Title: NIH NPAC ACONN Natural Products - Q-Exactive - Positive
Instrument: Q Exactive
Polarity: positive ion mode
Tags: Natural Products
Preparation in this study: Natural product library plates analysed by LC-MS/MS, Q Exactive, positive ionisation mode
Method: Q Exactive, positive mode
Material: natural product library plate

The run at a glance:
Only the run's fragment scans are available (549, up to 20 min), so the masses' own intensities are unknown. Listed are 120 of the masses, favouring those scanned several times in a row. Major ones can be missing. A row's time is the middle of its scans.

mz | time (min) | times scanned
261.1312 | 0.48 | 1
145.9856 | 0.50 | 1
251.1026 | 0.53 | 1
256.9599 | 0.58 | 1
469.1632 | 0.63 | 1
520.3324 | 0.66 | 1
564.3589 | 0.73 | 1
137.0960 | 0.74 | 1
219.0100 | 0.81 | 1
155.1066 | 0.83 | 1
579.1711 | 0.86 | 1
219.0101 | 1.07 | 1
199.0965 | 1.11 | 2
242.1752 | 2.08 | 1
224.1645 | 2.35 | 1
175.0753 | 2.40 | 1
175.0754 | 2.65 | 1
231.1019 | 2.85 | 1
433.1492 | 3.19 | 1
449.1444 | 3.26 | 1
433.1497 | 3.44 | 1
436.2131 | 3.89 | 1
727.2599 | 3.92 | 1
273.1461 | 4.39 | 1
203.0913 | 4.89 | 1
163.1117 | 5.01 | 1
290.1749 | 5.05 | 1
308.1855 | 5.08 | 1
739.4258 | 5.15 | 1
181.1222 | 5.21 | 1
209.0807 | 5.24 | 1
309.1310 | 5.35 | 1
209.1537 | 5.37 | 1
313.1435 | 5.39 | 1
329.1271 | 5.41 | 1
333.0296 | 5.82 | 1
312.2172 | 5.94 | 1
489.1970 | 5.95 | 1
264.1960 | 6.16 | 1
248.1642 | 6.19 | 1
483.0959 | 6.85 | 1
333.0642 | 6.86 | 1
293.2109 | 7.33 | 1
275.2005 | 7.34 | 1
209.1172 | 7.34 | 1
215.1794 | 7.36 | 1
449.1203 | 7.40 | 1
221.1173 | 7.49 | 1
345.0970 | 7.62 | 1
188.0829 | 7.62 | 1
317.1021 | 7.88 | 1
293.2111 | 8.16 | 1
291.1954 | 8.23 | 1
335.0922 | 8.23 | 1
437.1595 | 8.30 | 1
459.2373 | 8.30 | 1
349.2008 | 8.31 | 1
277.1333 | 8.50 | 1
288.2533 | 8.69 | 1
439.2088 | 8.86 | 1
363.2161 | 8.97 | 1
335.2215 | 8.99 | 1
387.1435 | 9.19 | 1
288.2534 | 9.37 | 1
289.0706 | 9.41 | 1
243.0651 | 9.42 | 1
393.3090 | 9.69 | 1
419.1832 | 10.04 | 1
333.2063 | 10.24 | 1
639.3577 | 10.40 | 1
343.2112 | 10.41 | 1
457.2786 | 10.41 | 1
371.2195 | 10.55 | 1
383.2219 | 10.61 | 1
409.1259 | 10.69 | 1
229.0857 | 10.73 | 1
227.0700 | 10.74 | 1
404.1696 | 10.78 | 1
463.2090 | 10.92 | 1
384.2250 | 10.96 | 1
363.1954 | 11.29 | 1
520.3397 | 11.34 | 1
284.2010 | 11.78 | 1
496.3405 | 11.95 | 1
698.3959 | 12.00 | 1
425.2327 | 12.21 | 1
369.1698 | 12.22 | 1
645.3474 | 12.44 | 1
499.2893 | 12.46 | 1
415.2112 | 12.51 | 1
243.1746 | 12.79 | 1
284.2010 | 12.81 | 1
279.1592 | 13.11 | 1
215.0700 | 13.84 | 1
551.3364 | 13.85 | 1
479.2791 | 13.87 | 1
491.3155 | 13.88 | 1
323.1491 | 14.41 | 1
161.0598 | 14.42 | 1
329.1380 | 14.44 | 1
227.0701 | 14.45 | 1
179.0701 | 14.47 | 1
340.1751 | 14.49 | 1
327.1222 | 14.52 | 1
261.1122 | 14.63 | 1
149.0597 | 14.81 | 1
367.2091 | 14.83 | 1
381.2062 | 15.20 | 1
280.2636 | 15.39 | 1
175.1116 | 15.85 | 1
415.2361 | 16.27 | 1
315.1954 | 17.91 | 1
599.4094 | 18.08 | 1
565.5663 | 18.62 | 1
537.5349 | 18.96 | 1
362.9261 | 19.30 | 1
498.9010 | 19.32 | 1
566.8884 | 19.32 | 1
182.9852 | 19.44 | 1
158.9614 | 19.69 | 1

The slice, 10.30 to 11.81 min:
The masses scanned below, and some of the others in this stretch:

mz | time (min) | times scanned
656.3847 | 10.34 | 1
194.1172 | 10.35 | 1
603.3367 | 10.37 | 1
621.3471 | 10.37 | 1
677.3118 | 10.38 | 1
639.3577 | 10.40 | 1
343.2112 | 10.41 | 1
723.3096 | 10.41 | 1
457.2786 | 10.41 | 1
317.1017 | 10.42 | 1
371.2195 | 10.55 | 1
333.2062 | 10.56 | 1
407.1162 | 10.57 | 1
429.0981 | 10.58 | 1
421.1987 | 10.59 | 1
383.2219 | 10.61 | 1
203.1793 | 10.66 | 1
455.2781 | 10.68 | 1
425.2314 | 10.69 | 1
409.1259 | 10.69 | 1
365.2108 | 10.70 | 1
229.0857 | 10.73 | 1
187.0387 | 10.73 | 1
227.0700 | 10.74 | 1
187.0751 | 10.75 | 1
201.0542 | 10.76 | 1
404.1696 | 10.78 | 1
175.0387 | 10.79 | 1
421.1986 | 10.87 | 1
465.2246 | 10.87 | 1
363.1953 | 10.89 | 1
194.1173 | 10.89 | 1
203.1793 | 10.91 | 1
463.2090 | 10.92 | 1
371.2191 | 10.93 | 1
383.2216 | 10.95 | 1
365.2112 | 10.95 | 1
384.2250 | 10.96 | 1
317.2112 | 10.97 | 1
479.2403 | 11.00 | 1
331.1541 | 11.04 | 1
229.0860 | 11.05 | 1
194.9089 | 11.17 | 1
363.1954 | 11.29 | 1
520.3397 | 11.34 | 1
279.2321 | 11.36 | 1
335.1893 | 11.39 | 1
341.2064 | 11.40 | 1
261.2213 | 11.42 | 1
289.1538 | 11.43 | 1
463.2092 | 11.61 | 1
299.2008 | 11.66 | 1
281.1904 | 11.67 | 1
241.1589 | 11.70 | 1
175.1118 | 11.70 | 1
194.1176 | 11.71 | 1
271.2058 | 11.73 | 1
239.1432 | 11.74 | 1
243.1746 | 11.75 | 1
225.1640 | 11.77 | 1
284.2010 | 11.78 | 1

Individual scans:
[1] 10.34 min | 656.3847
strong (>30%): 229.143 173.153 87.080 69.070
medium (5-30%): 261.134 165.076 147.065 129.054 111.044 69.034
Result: [M+NH4]+ of C30H54O14; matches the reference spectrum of CCC(C)C(O)C(=O)OC(C(=O)OC(C(=O)OC(C(=O)OCC(O)C(O)C(O)C(O)CO)C(C)CC)C(C)CC)C(C)CC. No standard was run, so an isomer is possible. Class: Organic acids and derivatives / Peptidomimetics.
Assigned peaks:
  69.034 C4H5O+
  69.070 C5H9+
  87.080 C5H11O+
  111.044 C6H7O2+
  129.054 C6H9O3+
  147.065 C6H11O4+
  165.076 C6H13O5+
  173.153 C10H21O2+
  229.143 C12H21O4+

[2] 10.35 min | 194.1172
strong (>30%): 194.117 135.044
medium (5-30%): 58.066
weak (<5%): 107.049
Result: [M]+ of C11H16NO2; best candidate, uncertain: (4-carboxyphenyl)methyl-trimethylazanium, C[N+](C)(C)Cc1ccc(C(=O)O)cc1. Confidence 0.58.
Possible structures for C11H16NO2 [M]+ (probability):
  (4-carboxyphenyl)methyl-trimethylazanium, C[N+](C)(C)Cc1ccc(C(=O)O)cc1 (58%)
  (3-carboxyphenyl)methyl-trimethylazanium, C[N+](C)(C)Cc1cccc(C(=O)O)c1 (6%)
  other (36%)
Assigned peaks:
  58.066 C3H8N+
  107.049 C7H7O+
  135.044 C8H7O2+
  194.117 C11H16NO2+ precursor

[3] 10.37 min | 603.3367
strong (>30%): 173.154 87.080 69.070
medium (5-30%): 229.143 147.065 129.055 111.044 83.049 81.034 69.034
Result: Appears at about the same time as scan 1, and together they fit one molecule, C30H54O14, as [M+NH4]+ there and [M+H-2H2O]+ here. [M+H-2H2O]+ of C30H54O14; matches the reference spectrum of CCC(C)C(O)C(=O)OC(C(=O)OC(C(=O)OC(C(=O)OCC(O)C(O)C(O)C(O)CO)C(C)CC)C(C)CC)C(C)CC. Class: Peptidomimetics.
Assigned peaks:
  69.034 C4H5O+
  69.070 C5H9+
  81.034 C5H5O+
  83.049 C5H7O+
  87.080 C5H11O+
  111.044 C6H7O2+
  129.055 C6H9O3+
  147.065 C6H11O4+
  173.154 C10H21O2+
  229.143 C12H21O4+

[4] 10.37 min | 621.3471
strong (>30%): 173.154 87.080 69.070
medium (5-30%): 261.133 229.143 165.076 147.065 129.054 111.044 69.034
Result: Appears at about the same time as scan 1, and the two masses fit one molecule, C30H54O14, as [M+NH4]+ there and [M+H-H2O]+ here. So this ion is probably C30H53O13+.
Assigned peaks:
  69.034 C4H5O+
  69.070 C5H9+
  87.080 C5H11O+
  111.044 C6H7O2+
  129.054 C6H9O3+
  147.065 C6H11O4+
  165.076 C6H13O5+
  173.154 C10H21O2+
  229.143 C12H21O4+
  261.133 C12H21O6+

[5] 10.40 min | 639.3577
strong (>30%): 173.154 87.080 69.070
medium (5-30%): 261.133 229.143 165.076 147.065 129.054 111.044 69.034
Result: Elutes with scan 1, and the two masses fit one molecule, C30H54O14, as [M+NH4]+ there and [M+H]+ here. Level 2: C30H54O14 | [M+H]+ | CCC(C)C(O)C(=O)OC(C(=O)OC(C(=O)OC(C(=O)OCC(O)C(O)C(O)C(O)CO)C(C)CC)C(C)CC)C(C)CC.
Assigned peaks:
  69.034 C4H5O+
  69.070 C5H9+
  87.080 C5H11O+
  111.044 C6H7O2+
  129.054 C6H9O3+
  147.065 C6H11O4+
  165.076 C6H13O5+
  173.154 C10H21O2+
  229.143 C12H21O4+
  261.133 C12H21O6+

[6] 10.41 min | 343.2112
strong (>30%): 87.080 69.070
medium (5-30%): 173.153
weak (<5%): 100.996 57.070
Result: Best ion formula, uncertain: C18H31O6+. Confidence 0.77.
Assigned peaks:
  69.070 C5H9+
  87.080 C5H11O+
  173.153 C10H21O2+

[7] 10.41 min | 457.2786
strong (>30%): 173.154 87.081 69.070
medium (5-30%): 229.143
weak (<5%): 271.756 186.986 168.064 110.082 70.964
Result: Candidate ion formulas, none certain: C24H41O8+, score 0.27. Low-mass fragments fit 173.154 C10H21O2+, 87.081 C5H11O+, 69.070 C5H9+.

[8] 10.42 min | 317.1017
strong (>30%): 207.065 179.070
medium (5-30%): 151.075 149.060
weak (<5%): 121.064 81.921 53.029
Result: C17H17O6+; most likely C17H16O6 as [M+H]+. No structure assigned. Confidence 0.75.
Assigned peaks:
  149.060 C9H9O2+
  151.075 C9H11O2+
  179.070 C10H11O3+
  207.065 C11H11O4+

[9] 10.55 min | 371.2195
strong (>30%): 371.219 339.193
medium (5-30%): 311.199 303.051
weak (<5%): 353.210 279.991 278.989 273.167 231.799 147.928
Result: Best ion formula, uncertain: C21H32NaO4+. Confidence 0.85.
Assigned peaks:
  311.199 C19H28NaO2+
  339.193 C20H28NaO3+
  371.219 C21H32NaO4+ precursor

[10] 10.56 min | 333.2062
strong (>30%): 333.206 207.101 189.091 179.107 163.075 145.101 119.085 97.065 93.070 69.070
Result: The ion is C20H29O4+. Confidence 0.99.
Assigned peaks:
  69.070 C5H9+
  93.070 C7H9+
  97.065 C6H9O+
  119.085 C9H11+
  145.101 C11H13+
  163.075 C10H11O2+
  179.107 C11H15O2+
  189.091 C12H13O2+
  207.101 C12H15O3+
  333.206 C20H29O4+ precursor

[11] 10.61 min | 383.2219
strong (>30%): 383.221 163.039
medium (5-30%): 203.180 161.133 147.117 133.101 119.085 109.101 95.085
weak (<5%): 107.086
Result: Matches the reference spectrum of 7-[(6-hydroxy-5,5,8a-trimethyl-2-methylidene-3,4,4a,6,7,8-hexahydro-1H-naphthalen-1-yl)methoxy]chromen-2-one. Formula C24H30O4, ion [M+H]+, structure C=C1CCC2C(C)(C)C(O)CCC2(C)C1COc1ccc2ccc(=O)oc2c1. Belongs to Phenylpropanoids and polyketides / Coumarins and derivatives.
Assigned peaks:
  95.085 C7H11+
  107.086 C8H11+
  109.101 C8H13+
  119.085 C9H11+
  133.101 C10H13+
  147.117 C11H15+
  161.133 C12H17+
  163.039 C9H7O3+
  203.180 C15H23+
  383.221 C24H31O4+ precursor

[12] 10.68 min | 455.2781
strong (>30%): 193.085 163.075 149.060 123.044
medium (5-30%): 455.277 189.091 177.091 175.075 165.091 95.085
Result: C28H39O5+; most likely C28H38O5 as [M+H]+. No structure assigned. Confidence 0.86.
Possible structures for C28H38O5 [M+H]+ (probability):
  O=C(CCCC=CCCCCCCCCCc1cc(O)cc(O)c1)Cc1cc(O)cc(O)c1 (in silico) (8%)
  COc1cc(O)cc(C(=O)CCCCCCCCC=CCCCCc2cc(O)cc(O)c2)c1 (in silico) (5%)
  other (87%)
Assigned peaks:
  95.085 C7H11+
  123.044 C7H7O2+
  149.060 C9H9O2+
  163.075 C10H11O2+
  165.091 C10H13O2+
  175.075 C11H11O2+
  177.091 C11H13O2+
  189.091 C12H13O2+
  193.085 C11H13O3+
  455.277 C28H39O5+ precursor

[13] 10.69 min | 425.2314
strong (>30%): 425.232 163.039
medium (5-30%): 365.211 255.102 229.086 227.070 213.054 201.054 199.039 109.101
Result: Likely C=C1CCC2C(C)(C)C(OC(C)=O)CCC2(C)C1COc1ccc2ccc(=O)oc2c1 or a close isomer (C26H32O5, [M+H]+). Confidence 0.76.
Assigned peaks:
  109.101 C8H13+
  163.039 C9H7O3+
  199.039 C12H7O3+
  201.054 C12H9O3+
  213.054 C13H9O3+
  227.070 C14H11O3+
  229.086 C14H13O3+
  255.102 C16H15O3+
  365.211 C24H29O3+
  425.232 C26H33O5+ precursor

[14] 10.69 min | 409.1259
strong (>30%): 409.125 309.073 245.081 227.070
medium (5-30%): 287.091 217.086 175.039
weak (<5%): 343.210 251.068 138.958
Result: (9-acetyloxy-8,8-dimethyl-2-oxo-9,10-dihydropyrano[2,3-f]chromen-10-yl) (Z)-2-methylbut-2-enoate, C21H22O7, [M+Na]+, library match (level 2). SMILES CC=C(C)C(=O)OC1c2c(ccc3ccc(=O)oc23)OC(C)(C)C1OC(C)=O.
Assigned peaks:
  175.039 C10H7O3+
  217.086 C13H13O3+
  227.070 C14H11O3+
  245.081 C14H13O4+
  251.068 C14H12NaO3+
  287.091 C16H15O5+
  309.073 C16H14NaO5+
  409.125 C21H22NaO7+ precursor

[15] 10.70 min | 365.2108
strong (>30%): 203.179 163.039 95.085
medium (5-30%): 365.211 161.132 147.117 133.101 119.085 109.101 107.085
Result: The ion is C24H29O3+. Confidence 1.00.
Assigned peaks:
  95.085 C7H11+
  107.085 C8H11+
  109.101 C8H13+
  119.085 C9H11+
  133.101 C10H13+
  147.117 C11H15+
  161.132 C12H17+
  163.039 C9H7O3+
  203.179 C15H23+
  365.211 C24H29O3+ precursor

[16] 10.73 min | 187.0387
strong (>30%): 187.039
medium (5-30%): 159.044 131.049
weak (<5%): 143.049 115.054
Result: C11H7O3+; most likely C11H6O3 as [M+H]+. No structure assigned. Confidence 0.88. Class: Coumarins and derivatives.
Possible structures for C11H6O3 [M+H]+ (probability):
  angelicin, O=c1ccc2ccc3occc3c2o1 (27%)
  Pseudoisopsoralen, O=c1ccc2ccc3ccoc3c2o1 (7%)
  pyrano[3,2-b][1]benzofuran-2-one, O=c1ccc2oc3ccccc3c2o1 (5%)
  Psoralen, O=c1ccc2cc3ccoc3cc2o1 (5%)
  other (56%)
Assigned peaks:
  115.054 C9H7+
  131.049 C9H7O+
  143.049 C10H7O+
  159.044 C10H7O2+
  187.039 C11H7O3+ precursor

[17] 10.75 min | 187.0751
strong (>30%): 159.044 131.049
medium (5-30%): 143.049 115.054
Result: C12H11O2+; most likely C12H10O2 as [M+H]+. No structure assigned. Confidence 0.89.
Possible structures for C12H10O2 [M+H]+ (probability):
  8-allyl-2H-chromen-2-one, C=CCc1cccc2ccc(=O)oc12 (11%)
  other (89%)
Assigned peaks:
  115.054 C9H7+
  131.049 C9H7O+
  143.049 C10H7O+
  159.044 C10H7O2+

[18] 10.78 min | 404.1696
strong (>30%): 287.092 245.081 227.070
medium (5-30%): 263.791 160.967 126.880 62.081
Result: Likely CC=C(C)C(=O)OC1c2c(ccc3ccc(=O)oc23)OC(C)(C)C1OC(C)=O or a close isomer (C21H22O7, [M+NH4]+). Confidence 0.82. Class: Coumarins and derivatives.
Possible structures for C21H22O7 [M+NH4]+ (probability):
  CC=C(C)C(=O)OC1c2c(ccc3ccc(=O)oc23)OC(C)(C)C1OC(C)=O (18%)
  other (82%)
Assigned peaks:
  227.070 C14H11O3+
  245.081 C14H13O4+
  287.092 C16H15O5+

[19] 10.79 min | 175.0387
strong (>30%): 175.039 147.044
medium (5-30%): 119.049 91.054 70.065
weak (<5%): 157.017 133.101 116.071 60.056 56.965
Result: Precursor loses CO to 147.044. Low-mass fragments fit 70.065 C4H8N+.

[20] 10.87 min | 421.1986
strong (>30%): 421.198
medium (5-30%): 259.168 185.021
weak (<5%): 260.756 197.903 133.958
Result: Tentatively CC(=CCOc1ccc2ccc(=O)oc2c1)CCC=C(C)CCC(=O)C(C)(C)O or a related isomer (C24H30O5, [M+Na]+). Confidence 0.53.
Possible structures for C24H30O5 [M+Na]+ (probability):
  CC(=CCOc1ccc2ccc(=O)oc2c1)CCC=C(C)CCC(=O)C(C)(C)O (20%)
  Asacoumarin A, CC(C)=CCC(O)C(C)=CC(O)CC(C)=CCOc1ccc2ccc(=O)oc2c1 (4%)
  CC(=CCCC(C)(O)C=CCC(C)=CCOc1ccc2ccc(=O)oc2c1)CO (3%)
  other (73%)
Assigned peaks:
  185.021 C9H6NaO3+
  259.168 C15H24NaO2+
  421.198 C24H30NaO5+ precursor

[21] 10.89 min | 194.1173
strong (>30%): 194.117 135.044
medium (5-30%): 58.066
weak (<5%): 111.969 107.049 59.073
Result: [M]+ of C11H16NO2; best candidate, uncertain: (4-carboxyphenyl)methyl-trimethylazanium, C[N+](C)(C)Cc1ccc(C(=O)O)cc1. Confidence 0.58.
Possible structures for C11H16NO2 [M]+ (probability):
  (4-carboxyphenyl)methyl-trimethylazanium, C[N+](C)(C)Cc1ccc(C(=O)O)cc1 (58%)
  (3-carboxyphenyl)methyl-trimethylazanium, C[N+](C)(C)Cc1cccc(C(=O)O)c1 (6%)
  other (36%)
Assigned peaks:
  58.066 C3H8N+
  107.049 C7H7O+
  135.044 C8H7O2+
  194.117 C11H16NO2+ precursor

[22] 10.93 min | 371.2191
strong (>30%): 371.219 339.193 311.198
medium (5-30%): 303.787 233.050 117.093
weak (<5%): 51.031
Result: Best ion formula, uncertain: C21H32NaO4+. Confidence 0.83.
Assigned peaks:
  311.198 C19H28NaO2+
  339.193 C20H28NaO3+
  371.219 C21H32NaO4+ precursor

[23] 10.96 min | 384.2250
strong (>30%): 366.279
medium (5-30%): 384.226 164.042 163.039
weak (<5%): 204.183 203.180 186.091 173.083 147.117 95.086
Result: The ion is C24H31O4+. What was isolated is the M+1 isotope of that ion.

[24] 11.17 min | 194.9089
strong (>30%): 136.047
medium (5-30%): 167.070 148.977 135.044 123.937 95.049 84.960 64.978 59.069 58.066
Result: Unknown.

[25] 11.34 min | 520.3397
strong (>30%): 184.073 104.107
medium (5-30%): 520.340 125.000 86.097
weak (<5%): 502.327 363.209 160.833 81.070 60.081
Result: Level 3: LPC 18:2 | C26H50NO7P | [M+H]+. Double-bond position and branching are not determined.
Assigned peaks:
  60.081 C3H10N+
  86.097 C5H12N+
  104.107 C5H14NO+
  125.000 C2H6O4P+
  184.073 C5H15NO4P+
  520.340 C26H51NO7P+ precursor

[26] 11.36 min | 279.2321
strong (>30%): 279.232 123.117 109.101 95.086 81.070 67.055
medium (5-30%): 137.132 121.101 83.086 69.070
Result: The ion is C18H31O2+. Confidence 1.00. Class: Fatty Acyls.
Assigned peaks:
  67.055 C5H7+
  69.070 C5H9+
  81.070 C6H9+
  83.086 C6H11+
  95.086 C7H11+
  109.101 C8H13+
  121.101 C9H13+
  123.117 C9H15+
  137.132 C10H17+
  279.232 C18H31O2+ precursor

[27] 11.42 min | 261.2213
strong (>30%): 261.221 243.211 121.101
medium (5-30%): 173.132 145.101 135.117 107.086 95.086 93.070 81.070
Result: The ion is C18H29O+. Confidence 1.00.
Assigned peaks:
  81.070 C6H9+
  93.070 C7H9+
  95.086 C7H11+
  107.086 C8H11+
  121.101 C9H13+
  135.117 C10H15+
  145.101 C11H13+
  173.132 C13H17+
  243.211 C18H27+
  261.221 C18H29O+ precursor

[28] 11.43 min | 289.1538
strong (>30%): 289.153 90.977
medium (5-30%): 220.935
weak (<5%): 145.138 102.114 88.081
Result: Best ion formula, uncertain: C12H27NaO4P+. This scan alone may not settle the call. Some main peaks are unassigned, so the spectrum may be mixed.

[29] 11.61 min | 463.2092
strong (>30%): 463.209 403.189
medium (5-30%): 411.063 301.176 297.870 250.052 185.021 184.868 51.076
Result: The ion is C26H32NaO6+. Confidence 0.96.
Possible structures for C26H32O6 [M+Na]+ (probability):
  CC(=O)OC(C)(C)C(=O)CCC(C)=CCCC(C)=CCOc1ccc2ccc(=O)oc2c1 (21%)
  CC(=O)OC(C=C(C)C(O)CC=C(C)C)CC(C)=CCOc1ccc2ccc(=O)oc2c1 (8%)
  CC(=O)OC(C)(C)C(=O)CC=C(C)CCCC(C)=CCOc1ccc2ccc(=O)oc2c1 (4%)
  other (67%)
Assigned peaks:
  185.021 C9H6NaO3+
  301.176 C17H26NaO3+
  403.189 C24H28NaO4+
  463.209 C26H32NaO6+ precursor

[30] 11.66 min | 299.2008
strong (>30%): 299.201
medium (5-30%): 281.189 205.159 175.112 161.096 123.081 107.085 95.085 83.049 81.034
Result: The ion is C20H27O2+. Confidence 1.00.
Assigned peaks:
  81.034 C5H5O+
  83.049 C5H7O+
  95.085 C7H11+
  107.085 C8H11+
  123.081 C8H11O+
  161.096 C11H13O+
  175.112 C12H15O+
  205.159 C14H21O+
  281.189 C20H25O+
  299.201 C20H27O2+ precursor

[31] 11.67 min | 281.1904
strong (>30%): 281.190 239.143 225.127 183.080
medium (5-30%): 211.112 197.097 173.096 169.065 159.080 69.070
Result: The ion is C20H25O+. Confidence 0.99.
Assigned peaks:
  69.070 C5H9+
  159.080 C11H11O+
  169.065 C12H9O+
  173.096 C12H13O+
  183.080 C13H11O+
  197.097 C14H13O+
  211.112 C15H15O+
  225.127 C16H17O+
  239.143 C17H19O+
  281.190 C20H25O+ precursor

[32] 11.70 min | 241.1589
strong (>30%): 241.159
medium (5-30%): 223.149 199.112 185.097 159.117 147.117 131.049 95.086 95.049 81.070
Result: The ion is C17H21O+. Confidence 0.98.
Possible structures for C17H22O2 [M+H-H2O]+ (probability):
  heptadeca-1,9,16-trien-4,6-diyne-3,11-diol, C=CCCCCC(O)C=CCC#CC#CC(O)C=C (11%)
  other (89%)
Assigned peaks:
  81.070 C6H9+
  95.049 C6H7O+
  95.086 C7H11+
  131.049 C9H7O+
  147.117 C11H15+
  159.117 C12H15+
  185.097 C13H13O+
  199.112 C14H15O+
  223.149 C17H19+
  241.159 C17H21O+ precursor

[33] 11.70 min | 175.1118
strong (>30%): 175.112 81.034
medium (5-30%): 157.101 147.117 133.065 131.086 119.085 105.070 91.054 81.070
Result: The ion is C12H15O+. Confidence 0.99.
Assigned peaks:
  81.034 C5H5O+
  81.070 C6H9+
  91.054 C7H7+
  105.070 C8H9+
  119.085 C9H11+
  131.086 C10H11+
  133.065 C9H9O+
  147.117 C11H15+
  157.101 C12H13+
  175.112 C12H15O+ precursor

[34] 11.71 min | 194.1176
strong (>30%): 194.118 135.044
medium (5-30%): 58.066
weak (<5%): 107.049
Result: [M]+ of C11H16NO2; best candidate, uncertain: (4-carboxyphenyl)methyl-trimethylazanium, C[N+](C)(C)Cc1ccc(C(=O)O)cc1. Confidence 0.58.
Possible structures for C11H16NO2 [M]+ (probability):
  (4-carboxyphenyl)methyl-trimethylazanium, C[N+](C)(C)Cc1ccc(C(=O)O)cc1 (58%)
  (3-carboxyphenyl)methyl-trimethylazanium, C[N+](C)(C)Cc1cccc(C(=O)O)c1 (6%)
  other (36%)
Assigned peaks:
  58.066 C3H8N+
  107.049 C7H7O+
  135.044 C8H7O2+
  194.118 C11H16NO2+ precursor

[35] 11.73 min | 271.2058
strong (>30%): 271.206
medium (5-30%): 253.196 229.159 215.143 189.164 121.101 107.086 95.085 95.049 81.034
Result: The ion is C19H27O+. Confidence 1.00.
Assigned peaks:
  81.034 C5H5O+
  95.049 C6H7O+
  95.085 C7H11+
  107.086 C8H11+
  121.101 C9H13+
  189.164 C14H21+
  215.143 C15H19O+
  229.159 C16H21O+
  253.196 C19H25+
  271.206 C19H27O+ precursor

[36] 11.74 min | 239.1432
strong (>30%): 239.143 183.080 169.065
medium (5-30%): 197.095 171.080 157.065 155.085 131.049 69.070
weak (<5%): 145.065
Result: The ion is C17H19O+. Confidence 0.99.
Assigned peaks:
  69.070 C5H9+
  131.049 C9H7O+
  155.085 C12H11+
  157.065 C11H9O+
  169.065 C12H9O+
  171.080 C12H11O+
  183.080 C13H11O+
  197.095 C14H13O+
  239.143 C17H19O+ precursor

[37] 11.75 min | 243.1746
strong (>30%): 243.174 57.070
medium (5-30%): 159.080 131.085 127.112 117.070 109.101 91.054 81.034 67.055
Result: The ion is C17H23O+. Confidence 1.00.
Assigned peaks:
  57.070 C4H9+
  67.055 C5H7+
  81.034 C5H5O+
  91.054 C7H7+
  109.101 C8H13+
  117.070 C9H9+
  127.112 C8H15O+
  131.085 C10H11+
  159.080 C11H11O+
  243.174 C17H23O+ precursor

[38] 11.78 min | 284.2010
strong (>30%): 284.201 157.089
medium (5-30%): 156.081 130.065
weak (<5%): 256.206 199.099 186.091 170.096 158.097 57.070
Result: C19H26NO+; most likely C19H25NO as [M+H]+. No structure assigned. Confidence 0.93.
Assigned peaks:
  130.065 C9H8N+
  156.081 C11H10N+
  157.089 C11H11N+•
  158.097 C11H12N+
  170.096 C12H12N+
  256.206 C18H26N+
  284.201 C19H26NO+ precursor

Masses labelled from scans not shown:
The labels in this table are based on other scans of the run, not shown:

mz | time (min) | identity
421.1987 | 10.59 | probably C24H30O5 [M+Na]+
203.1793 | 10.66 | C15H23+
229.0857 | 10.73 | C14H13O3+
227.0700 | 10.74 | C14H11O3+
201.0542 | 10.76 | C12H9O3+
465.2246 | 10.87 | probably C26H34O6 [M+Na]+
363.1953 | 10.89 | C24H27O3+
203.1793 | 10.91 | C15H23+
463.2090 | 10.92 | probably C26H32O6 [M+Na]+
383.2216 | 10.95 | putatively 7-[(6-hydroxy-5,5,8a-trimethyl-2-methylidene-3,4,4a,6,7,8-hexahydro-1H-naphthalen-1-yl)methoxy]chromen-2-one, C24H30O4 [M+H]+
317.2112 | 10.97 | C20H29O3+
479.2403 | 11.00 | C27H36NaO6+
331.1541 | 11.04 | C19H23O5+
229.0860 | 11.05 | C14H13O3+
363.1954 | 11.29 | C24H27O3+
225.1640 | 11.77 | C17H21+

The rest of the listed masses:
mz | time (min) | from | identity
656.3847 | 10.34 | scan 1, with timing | probably [M+NH4]+ of the molecule that gives 639.3577 (C30H54O14)
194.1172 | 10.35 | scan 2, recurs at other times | tentatively (4-carboxyphenyl)methyl-trimethylazanium, C11H16NO2 [M]+, usually a lab contaminant (perhaps background, or a peak's tail)
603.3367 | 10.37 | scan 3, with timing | probably [M+H-2H2O]+ of the molecule that gives 639.3577 (C30H54O14)
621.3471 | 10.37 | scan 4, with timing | probably [M+H-H2O]+ of the molecule that gives 639.3577 (C30H54O14)
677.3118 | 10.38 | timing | probably [M+K]+ of the molecule that gives 639.3577 (C30H54O14)
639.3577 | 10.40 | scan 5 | putatively CCC(C)C(O)C(=O)OC(C(=O)OC(C(=O)OC(C(=O)OCC(O)C(O)C(O)C(O)CO)C(C)CC)C(C)CC)C(C)CC, C30H54O14 [M+H]+
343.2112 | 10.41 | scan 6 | tentatively C18H31O6+
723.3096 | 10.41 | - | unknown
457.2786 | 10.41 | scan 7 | unknown
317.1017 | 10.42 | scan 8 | probably C17H16O6 [M+H]+
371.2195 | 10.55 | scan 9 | tentatively C21H32NaO4+
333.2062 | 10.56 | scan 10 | C20H29O4+
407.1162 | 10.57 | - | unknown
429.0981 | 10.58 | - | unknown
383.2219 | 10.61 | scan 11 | putatively 7-[(6-hydroxy-5,5,8a-trimethyl-2-methylidene-3,4,4a,6,7,8-hexahydro-1H-naphthalen-1-yl)methoxy]chromen-2-one, C24H30O4 [M+H]+
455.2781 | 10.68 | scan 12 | probably C28H38O5 [M+H]+
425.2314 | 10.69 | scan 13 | likely C=C1CCC2C(C)(C)C(OC(C)=O)CCC2(C)C1COc1ccc2ccc(=O)oc2c1 or an isomer, C26H32O5 [M+H]+
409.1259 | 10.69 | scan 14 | putatively (9-acetyloxy-8,8-dimethyl-2-oxo-9,10-dihydropyrano[2,3-f]chromen-10-yl) (Z)-2-methylbut-2-enoate, C21H22O7 [M+Na]+
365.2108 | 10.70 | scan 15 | C24H29O3+
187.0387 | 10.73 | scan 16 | probably C11H6O3 [M+H]+
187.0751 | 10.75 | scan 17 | probably C12H10O2 [M+H]+
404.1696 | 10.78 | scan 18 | likely CC=C(C)C(=O)OC1c2c(ccc3ccc(=O)oc23)OC(C)(C)C1OC(C)=O or an isomer, C21H22O7 [M+NH4]+
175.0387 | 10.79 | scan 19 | unknown
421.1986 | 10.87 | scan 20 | tentatively CC(=CCOc1ccc2ccc(=O)oc2c1)CCC=C(C)CCC(=O)C(C)(C)O or an isomer, C24H30O5 [M+Na]+
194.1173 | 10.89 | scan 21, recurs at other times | tentatively (4-carboxyphenyl)methyl-trimethylazanium, C11H16NO2 [M]+, usually a lab contaminant (perhaps background, or a peak's tail)
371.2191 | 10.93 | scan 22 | tentatively C21H32NaO4+
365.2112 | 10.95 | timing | probably [M+H-H2O]+ of the molecule that gives 383.2216 (C24H30O4)
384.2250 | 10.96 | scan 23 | perhaps an isotope peak of C24H31O4+
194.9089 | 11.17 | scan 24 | unknown
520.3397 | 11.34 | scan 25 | LPC 18:2, C26H50NO7P [M+H]+
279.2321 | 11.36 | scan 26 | C18H31O2+
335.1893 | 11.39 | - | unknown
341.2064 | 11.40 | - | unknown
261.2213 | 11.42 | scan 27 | C18H29O+
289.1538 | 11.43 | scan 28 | tentatively C12H27NaO4P+ (the spectrum may be mixed)
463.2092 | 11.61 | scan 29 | C26H32NaO6+
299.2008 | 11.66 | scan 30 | C20H27O2+
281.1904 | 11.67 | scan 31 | C20H25O+
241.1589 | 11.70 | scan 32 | C17H21O+
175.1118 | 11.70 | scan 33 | C12H15O+
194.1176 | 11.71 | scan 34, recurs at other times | tentatively (4-carboxyphenyl)methyl-trimethylazanium, C11H16NO2 [M]+, usually a lab contaminant (perhaps background, or a peak's tail)
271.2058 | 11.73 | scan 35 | C19H27O+
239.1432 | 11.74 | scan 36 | C17H19O+
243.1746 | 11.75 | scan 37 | C17H23O+
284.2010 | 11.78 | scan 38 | probably C19H25NO [M+H]+

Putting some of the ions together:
- At 10.40 min, 5 masses probably come from one molecule, putatively CCC(C)C(O)C(=O)OC(C(=O)OC(C(=O)OC(C(=O)OCC(O)C(O)C(O)C(O)CO)C(C)CC)C(C)CC)C(C)CC (C30H54O14): 639.3577 [M+H]+, 656.3847 [M+NH4]+, 677.3118 [M+K]+, 621.3471 [M+H-H2O]+ and 603.3367 [M+H-2H2O]+.
- At 10.95 min, 2 masses probably come from one molecule, putatively 7-[(6-hydroxy-5,5,8a-trimethyl-2-methylidene-3,4,4a,6,7,8-hexahydro-1H-naphthalen-1-yl)methoxy]chromen-2-one (C24H30O4): 383.2216 [M+H]+ and 365.2112 [M+H-H2O]+.